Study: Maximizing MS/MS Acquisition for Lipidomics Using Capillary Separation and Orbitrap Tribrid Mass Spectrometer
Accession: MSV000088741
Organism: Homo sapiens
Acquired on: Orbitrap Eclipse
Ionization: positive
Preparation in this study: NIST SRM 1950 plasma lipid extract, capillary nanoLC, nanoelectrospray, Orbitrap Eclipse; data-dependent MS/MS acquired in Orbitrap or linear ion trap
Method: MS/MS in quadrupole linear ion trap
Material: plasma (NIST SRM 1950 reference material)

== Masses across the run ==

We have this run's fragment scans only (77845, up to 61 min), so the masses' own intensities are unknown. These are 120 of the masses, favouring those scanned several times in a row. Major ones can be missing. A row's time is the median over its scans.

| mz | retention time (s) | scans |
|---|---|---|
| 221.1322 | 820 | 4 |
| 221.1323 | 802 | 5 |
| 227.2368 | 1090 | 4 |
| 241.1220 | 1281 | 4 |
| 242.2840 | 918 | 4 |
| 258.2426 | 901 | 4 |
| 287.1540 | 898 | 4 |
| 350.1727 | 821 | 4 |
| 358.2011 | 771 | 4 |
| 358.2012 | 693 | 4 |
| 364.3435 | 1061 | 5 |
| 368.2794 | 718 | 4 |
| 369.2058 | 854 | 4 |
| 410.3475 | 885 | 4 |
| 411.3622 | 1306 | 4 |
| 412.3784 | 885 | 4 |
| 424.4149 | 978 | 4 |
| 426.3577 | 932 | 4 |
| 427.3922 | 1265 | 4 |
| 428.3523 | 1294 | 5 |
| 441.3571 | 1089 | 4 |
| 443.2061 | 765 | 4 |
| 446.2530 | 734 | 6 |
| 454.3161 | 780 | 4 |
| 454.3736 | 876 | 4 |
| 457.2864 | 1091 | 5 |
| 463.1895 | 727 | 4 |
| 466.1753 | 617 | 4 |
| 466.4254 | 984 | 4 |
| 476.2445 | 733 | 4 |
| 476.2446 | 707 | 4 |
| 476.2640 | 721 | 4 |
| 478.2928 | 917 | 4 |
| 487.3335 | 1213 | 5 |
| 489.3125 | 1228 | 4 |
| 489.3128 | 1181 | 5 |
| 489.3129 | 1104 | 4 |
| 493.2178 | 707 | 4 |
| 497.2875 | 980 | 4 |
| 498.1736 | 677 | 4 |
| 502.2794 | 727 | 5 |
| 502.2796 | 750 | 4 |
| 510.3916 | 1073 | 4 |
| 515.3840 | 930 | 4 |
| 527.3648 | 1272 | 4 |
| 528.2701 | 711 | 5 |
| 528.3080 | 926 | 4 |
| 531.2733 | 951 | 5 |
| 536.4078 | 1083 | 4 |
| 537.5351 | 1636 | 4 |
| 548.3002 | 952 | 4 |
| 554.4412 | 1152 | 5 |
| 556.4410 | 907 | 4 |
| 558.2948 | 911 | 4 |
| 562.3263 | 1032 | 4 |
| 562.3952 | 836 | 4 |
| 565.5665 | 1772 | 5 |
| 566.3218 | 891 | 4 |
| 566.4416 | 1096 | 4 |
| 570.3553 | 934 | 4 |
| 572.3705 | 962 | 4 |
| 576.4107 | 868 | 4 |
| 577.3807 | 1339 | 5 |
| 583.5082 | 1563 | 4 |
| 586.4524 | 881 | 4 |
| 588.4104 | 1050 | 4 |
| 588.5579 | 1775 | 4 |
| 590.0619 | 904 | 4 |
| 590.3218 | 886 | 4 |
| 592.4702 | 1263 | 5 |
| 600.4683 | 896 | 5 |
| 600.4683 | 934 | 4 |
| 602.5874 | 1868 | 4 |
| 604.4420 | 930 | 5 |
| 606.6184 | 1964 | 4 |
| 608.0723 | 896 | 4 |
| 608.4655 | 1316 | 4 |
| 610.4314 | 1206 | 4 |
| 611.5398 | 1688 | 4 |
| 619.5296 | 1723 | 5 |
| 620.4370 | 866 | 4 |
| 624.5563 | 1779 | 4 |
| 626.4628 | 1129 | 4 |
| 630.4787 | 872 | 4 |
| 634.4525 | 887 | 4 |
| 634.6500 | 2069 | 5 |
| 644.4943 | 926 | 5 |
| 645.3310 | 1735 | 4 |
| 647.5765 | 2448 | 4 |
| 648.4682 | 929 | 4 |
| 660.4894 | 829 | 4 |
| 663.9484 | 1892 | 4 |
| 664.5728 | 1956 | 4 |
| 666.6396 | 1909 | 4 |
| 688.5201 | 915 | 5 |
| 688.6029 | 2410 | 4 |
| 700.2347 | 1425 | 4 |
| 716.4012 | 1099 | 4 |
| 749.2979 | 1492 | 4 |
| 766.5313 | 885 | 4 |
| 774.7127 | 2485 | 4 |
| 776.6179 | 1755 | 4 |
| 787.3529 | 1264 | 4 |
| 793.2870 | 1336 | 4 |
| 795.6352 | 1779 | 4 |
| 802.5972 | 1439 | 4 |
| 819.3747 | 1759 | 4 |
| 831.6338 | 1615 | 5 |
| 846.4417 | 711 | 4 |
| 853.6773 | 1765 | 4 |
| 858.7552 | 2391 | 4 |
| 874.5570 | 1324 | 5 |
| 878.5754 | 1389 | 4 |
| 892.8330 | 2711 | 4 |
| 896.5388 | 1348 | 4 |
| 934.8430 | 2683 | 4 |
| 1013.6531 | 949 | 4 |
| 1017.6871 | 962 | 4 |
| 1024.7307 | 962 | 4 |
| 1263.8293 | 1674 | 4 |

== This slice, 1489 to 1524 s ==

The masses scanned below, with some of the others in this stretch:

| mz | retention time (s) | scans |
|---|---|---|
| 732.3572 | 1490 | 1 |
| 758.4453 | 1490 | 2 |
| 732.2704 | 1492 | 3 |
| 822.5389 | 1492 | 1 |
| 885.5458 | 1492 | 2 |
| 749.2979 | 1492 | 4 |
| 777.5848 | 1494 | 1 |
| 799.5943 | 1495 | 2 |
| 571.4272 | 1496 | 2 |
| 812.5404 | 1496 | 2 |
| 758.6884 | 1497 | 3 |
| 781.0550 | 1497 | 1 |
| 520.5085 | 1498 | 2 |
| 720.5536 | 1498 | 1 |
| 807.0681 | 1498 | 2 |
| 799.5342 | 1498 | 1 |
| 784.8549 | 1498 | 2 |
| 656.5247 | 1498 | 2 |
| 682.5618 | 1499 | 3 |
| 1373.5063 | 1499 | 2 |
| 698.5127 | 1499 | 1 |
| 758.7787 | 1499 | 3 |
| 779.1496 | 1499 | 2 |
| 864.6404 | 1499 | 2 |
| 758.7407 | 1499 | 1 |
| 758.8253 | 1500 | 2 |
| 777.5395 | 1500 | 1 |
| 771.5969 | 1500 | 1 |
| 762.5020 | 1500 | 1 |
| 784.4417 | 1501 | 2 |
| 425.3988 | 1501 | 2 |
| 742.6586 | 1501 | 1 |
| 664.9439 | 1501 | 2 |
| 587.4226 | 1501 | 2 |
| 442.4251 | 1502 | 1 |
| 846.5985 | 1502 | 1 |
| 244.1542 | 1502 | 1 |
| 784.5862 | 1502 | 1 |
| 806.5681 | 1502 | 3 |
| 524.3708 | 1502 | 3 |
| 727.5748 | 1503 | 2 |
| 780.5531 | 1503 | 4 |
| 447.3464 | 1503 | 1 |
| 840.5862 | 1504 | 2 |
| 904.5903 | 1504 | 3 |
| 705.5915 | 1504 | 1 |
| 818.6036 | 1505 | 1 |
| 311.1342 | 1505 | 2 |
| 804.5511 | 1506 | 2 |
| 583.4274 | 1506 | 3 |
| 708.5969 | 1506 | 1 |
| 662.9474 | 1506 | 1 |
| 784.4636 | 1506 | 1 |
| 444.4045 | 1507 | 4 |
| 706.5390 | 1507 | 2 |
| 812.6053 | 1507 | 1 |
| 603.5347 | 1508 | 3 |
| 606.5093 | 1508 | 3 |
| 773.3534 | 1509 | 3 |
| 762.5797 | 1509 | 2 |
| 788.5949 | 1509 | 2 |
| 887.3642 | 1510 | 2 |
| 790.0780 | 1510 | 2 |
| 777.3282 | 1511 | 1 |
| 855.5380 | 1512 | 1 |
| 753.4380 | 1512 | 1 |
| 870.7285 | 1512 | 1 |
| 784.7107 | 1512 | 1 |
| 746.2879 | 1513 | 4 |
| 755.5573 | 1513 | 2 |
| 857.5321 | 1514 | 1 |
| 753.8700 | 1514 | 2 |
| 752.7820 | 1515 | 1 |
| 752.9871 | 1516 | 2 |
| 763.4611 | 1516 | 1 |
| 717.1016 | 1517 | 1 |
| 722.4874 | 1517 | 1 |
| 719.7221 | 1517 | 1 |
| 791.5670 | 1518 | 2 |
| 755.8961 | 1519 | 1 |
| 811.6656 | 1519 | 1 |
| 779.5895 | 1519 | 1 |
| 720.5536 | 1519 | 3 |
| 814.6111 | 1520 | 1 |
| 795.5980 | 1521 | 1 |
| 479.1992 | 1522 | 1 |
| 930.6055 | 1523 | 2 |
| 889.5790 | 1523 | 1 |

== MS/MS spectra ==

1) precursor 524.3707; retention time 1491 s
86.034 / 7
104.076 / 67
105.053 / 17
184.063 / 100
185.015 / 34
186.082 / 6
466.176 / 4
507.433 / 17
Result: Ion formula C26H55NO7P+; adduct and structure open. This scan alone may not settle the call.

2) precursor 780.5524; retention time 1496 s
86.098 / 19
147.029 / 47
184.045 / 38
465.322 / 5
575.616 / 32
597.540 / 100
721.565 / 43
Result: Tentative composition C44H79NO8P+. This scan alone may not settle the call.
Fragment ions:
  147.029: C5H7O5+

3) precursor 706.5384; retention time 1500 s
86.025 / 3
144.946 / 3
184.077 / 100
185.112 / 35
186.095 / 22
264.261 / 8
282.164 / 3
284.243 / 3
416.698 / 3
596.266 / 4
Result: Ion formula C38H77NO8P+; adduct and structure open. This scan alone may not settle the call.

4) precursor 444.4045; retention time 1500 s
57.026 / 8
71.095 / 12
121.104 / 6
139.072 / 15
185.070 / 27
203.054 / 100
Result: Ion formula C26H54NO4+; adduct and structure open. This scan alone may not settle the call. Some main peaks are unassigned, so the spectrum may be mixed.

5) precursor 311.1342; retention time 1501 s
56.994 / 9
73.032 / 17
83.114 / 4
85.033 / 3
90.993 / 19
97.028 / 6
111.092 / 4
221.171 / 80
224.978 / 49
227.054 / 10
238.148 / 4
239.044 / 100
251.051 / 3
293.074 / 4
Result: Likely siloxane background ion. This scan alone may not settle the call.

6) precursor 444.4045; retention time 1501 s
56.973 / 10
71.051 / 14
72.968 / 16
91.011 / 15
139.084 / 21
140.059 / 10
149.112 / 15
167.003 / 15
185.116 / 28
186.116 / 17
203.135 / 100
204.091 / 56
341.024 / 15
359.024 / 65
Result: Tentative composition C26H54NO4+. Some main peaks are unassigned, so the spectrum may be mixed.

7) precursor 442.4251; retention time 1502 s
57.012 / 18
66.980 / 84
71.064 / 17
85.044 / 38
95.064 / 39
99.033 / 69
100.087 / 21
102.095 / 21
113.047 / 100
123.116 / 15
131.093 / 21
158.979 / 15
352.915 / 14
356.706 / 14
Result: Tentative composition C27H56NO3+. Some main peaks are unassigned, so the spectrum may be mixed.

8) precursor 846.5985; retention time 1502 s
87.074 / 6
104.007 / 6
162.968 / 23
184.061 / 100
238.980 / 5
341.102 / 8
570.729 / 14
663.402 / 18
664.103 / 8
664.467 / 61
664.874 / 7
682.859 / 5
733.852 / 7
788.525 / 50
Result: Tentative composition C49H85NO8P+. This scan alone may not settle the call.

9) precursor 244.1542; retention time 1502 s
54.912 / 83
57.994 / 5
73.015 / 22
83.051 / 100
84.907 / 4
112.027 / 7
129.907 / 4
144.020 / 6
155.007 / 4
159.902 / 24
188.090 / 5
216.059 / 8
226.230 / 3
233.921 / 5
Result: Tentative composition C12H22NO4+. Some main peaks are unassigned, so the spectrum may be mixed.

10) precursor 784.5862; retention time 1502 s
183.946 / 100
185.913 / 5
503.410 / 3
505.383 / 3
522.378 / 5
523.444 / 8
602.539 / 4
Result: Tentative composition C44H83NO8P+. This scan alone may not settle the call. Some main peaks are unassigned, so the spectrum may be mixed.

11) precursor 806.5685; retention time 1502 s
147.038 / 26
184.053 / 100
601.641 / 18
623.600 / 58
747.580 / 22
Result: Tentative composition C46H81NO8P+.

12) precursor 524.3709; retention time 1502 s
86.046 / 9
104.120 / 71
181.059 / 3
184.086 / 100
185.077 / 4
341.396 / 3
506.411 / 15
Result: Tentative composition C26H55NO7P+. This scan alone may not settle the call.

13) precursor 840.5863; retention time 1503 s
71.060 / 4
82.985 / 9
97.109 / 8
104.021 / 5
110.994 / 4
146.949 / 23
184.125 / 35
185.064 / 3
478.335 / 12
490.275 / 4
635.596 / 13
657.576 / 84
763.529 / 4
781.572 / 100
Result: Probably PC O-40:7, C48H84NO7P, as [M+Na]+. This scan alone may not settle the call.
Fragment ions:
  657.576: C41H78NaO4+
  635.596: C41H79O4+

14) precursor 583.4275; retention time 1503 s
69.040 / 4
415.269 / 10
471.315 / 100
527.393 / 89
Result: Tentative composition C37H60O3P+. This scan alone may not settle the call. Some main peaks are unassigned, so the spectrum may be mixed.

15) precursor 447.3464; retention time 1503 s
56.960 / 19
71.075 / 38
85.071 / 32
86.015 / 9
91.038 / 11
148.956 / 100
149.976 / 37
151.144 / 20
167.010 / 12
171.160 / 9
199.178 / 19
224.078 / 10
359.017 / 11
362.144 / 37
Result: Tentative composition C28H47O4+. Some main peaks are unassigned, so the spectrum may be mixed.

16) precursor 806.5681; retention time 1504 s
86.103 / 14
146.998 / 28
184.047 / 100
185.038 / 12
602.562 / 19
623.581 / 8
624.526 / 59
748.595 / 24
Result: Tentative composition C46H81NO8P+. This scan alone may not settle the call. Some main peaks are unassigned, so the spectrum may be mixed.

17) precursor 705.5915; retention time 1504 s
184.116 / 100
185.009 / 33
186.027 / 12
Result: Ion formula C39H82N2O6P+; adduct and structure open. This scan alone may not settle the call. Some main peaks are unassigned, so the spectrum may be mixed.

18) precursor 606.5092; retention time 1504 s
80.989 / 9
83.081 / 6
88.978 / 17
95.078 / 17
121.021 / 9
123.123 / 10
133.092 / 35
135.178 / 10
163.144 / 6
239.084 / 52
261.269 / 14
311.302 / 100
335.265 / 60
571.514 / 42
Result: Tentative composition C37H68NO5+. Some main peaks are unassigned, so the spectrum may be mixed.

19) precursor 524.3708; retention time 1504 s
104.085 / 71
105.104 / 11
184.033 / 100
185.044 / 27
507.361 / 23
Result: Tentative composition C26H55NO7P+. This scan alone may not settle the call. Some main peaks are unassigned, so the spectrum may be mixed.

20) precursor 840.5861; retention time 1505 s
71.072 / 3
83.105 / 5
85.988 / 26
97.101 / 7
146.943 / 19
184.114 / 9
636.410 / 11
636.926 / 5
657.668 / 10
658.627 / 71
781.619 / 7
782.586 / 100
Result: Tentative composition C48H84NNaO7P+. This scan alone may not settle the call.

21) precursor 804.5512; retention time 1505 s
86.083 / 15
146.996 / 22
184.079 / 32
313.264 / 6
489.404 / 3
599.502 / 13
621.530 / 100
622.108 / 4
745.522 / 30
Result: Ion formula C44H80NNaO8P+; adduct and structure open. This scan alone may not settle the call.

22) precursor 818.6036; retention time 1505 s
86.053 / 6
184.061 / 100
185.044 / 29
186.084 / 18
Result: Tentative composition C48H85NO7P+. Another ion of the same compound would help confirm this.

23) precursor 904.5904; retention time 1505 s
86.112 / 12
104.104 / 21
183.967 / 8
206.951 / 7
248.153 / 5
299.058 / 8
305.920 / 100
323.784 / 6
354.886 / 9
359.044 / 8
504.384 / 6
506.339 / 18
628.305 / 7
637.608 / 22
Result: Tentative composition C47H87NO13P+. Some main peaks are unassigned, so the spectrum may be mixed.

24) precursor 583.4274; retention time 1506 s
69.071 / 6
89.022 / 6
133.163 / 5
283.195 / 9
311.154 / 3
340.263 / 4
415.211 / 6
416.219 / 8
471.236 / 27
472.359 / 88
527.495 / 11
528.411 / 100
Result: Tentative composition C37H60O3P+. This scan alone may not settle the call. Some main peaks are unassigned, so the spectrum may be mixed.

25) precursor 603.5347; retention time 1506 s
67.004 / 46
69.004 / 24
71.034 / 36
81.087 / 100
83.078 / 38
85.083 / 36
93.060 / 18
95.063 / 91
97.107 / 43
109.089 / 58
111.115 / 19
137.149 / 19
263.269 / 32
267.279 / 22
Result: Tentative composition C39H71O4+.

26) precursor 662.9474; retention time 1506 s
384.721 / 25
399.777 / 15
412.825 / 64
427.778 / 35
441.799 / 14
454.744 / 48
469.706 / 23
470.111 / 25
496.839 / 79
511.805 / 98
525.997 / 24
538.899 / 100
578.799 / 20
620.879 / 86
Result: Likely inorganic or metal-containing ion.

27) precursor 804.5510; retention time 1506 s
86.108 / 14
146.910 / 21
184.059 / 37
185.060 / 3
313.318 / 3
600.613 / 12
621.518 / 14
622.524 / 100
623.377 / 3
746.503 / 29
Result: Ion formula C44H80NNaO8P+; adduct and structure open. This scan alone may not settle the call.

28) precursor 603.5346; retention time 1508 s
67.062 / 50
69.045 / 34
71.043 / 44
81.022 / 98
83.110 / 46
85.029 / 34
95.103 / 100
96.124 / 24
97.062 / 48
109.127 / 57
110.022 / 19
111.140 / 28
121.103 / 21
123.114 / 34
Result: Tentative composition C39H71O4+. Some main peaks are unassigned, so the spectrum may be mixed.

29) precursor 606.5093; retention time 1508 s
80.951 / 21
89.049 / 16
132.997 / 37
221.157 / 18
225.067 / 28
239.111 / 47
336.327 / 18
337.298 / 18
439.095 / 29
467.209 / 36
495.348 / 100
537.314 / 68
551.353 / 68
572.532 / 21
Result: Tentative composition C37H68NO5+. This scan alone may not settle the call. Some main peaks are unassigned, so the spectrum may be mixed.

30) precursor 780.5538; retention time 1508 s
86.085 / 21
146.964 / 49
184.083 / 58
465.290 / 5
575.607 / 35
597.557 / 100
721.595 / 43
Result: Tentative composition C44H79NO8P+. This scan alone may not settle the call.

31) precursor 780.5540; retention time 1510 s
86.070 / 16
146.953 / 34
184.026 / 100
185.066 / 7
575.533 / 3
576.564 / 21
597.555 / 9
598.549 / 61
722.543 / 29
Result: Tentative composition C44H79NO8P+. Some main peaks are unassigned, so the spectrum may be mixed.

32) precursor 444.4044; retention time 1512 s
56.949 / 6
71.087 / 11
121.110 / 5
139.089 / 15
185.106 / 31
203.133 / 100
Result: Ion formula C26H54NO4+; adduct and structure open. This scan alone may not settle the call. Some main peaks are unassigned, so the spectrum may be mixed.

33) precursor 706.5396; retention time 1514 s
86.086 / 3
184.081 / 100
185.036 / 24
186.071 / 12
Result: Tentative composition C38H77NO8P+.

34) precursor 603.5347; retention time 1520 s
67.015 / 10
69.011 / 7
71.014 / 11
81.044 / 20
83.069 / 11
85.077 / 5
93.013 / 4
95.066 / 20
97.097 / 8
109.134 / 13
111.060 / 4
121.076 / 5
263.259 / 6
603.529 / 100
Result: Unassigned.

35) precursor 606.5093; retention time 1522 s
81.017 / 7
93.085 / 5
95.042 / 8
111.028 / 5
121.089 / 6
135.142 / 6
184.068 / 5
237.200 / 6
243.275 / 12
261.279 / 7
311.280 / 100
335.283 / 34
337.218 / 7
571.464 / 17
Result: Tentative composition C37H68NO5+.
Fragment ions:
  111.028: C2H7O5+

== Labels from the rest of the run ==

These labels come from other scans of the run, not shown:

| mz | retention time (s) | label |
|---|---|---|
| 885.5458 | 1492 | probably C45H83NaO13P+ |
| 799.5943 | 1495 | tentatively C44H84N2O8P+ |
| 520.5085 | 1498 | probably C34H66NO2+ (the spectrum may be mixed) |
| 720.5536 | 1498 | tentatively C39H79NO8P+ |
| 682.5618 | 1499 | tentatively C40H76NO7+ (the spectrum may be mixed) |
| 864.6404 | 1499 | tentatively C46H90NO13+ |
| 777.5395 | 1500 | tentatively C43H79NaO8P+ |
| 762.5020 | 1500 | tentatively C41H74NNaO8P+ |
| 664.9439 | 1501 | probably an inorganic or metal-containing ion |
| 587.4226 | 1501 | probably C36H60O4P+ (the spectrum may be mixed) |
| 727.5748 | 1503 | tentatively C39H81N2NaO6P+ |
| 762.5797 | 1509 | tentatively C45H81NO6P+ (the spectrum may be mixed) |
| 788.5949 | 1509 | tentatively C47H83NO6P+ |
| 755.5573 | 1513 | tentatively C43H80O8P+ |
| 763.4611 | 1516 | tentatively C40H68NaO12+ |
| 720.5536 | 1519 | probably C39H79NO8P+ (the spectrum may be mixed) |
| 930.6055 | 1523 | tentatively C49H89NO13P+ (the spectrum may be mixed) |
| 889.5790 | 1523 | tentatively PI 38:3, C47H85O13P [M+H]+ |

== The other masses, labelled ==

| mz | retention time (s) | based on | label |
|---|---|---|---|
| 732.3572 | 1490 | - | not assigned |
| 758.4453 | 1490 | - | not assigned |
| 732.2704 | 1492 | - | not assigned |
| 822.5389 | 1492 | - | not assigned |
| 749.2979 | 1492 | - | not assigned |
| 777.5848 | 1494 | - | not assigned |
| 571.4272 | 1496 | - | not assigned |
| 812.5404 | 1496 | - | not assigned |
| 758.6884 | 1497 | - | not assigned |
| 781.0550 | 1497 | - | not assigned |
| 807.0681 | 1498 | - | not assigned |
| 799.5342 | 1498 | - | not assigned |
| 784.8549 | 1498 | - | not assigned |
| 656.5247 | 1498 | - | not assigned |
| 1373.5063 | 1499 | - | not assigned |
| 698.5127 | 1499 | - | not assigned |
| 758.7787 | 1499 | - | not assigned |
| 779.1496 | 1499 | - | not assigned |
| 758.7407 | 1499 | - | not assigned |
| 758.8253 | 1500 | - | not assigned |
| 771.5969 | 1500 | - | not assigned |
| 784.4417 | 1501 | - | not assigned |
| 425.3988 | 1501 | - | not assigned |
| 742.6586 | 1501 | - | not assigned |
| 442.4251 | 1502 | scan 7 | tentatively C27H56NO3+ (the spectrum may be mixed) |
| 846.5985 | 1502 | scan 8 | tentatively C49H85NO8P+ |
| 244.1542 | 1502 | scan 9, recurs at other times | tentatively C12H22NO4+ (the spectrum may be mixed) (perhaps background, or a peak's tail) |
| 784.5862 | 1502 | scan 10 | tentatively C44H83NO8P+ (the spectrum may be mixed) |
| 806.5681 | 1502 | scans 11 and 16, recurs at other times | tentatively C46H81NO8P+ (perhaps background, or a peak's tail) |
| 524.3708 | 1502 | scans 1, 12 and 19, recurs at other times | probably C26H55NO7P+ (perhaps background, or a peak's tail) |
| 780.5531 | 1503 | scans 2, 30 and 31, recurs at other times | tentatively C44H79NO8P+ (perhaps background, or a peak's tail) |
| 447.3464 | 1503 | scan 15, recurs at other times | tentatively C28H47O4+ (the spectrum may be mixed) (perhaps background, or a peak's tail) |
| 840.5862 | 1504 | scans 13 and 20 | likely PC O-40:7, C48H84NO7P [M+Na]+ |
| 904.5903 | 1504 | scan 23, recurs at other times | tentatively C47H87NO13P+ (the spectrum may be mixed) (perhaps background, or a peak's tail) |
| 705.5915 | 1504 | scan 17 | probably C39H82N2O6P+ (the spectrum may be mixed) |
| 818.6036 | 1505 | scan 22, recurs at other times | tentatively C48H85NO7P+ (perhaps background, or a peak's tail) |
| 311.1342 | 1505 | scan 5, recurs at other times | probably a siloxane background ion (perhaps background, or a peak's tail) |
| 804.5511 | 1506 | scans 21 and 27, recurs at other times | probably C44H80NNaO8P+ (perhaps background, or a peak's tail) |
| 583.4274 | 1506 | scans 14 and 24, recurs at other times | tentatively C37H60O3P+ (the spectrum may be mixed) (perhaps background, or a peak's tail) |
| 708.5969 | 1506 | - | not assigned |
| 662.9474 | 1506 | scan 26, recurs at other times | probably an inorganic or metal-containing ion (perhaps background, or a peak's tail) |
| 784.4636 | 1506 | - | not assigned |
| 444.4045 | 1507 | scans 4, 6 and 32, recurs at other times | probably C26H54NO4+ (the spectrum may be mixed) (perhaps background, or a peak's tail) |
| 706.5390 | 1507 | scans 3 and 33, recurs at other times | probably C38H77NO8P+ (perhaps background, or a peak's tail) |
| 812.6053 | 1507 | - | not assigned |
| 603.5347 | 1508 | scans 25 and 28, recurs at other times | tentatively C39H71O4+ (perhaps background, or a peak's tail) |
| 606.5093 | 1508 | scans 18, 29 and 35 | tentatively C37H68NO5+ (the spectrum may be mixed) |
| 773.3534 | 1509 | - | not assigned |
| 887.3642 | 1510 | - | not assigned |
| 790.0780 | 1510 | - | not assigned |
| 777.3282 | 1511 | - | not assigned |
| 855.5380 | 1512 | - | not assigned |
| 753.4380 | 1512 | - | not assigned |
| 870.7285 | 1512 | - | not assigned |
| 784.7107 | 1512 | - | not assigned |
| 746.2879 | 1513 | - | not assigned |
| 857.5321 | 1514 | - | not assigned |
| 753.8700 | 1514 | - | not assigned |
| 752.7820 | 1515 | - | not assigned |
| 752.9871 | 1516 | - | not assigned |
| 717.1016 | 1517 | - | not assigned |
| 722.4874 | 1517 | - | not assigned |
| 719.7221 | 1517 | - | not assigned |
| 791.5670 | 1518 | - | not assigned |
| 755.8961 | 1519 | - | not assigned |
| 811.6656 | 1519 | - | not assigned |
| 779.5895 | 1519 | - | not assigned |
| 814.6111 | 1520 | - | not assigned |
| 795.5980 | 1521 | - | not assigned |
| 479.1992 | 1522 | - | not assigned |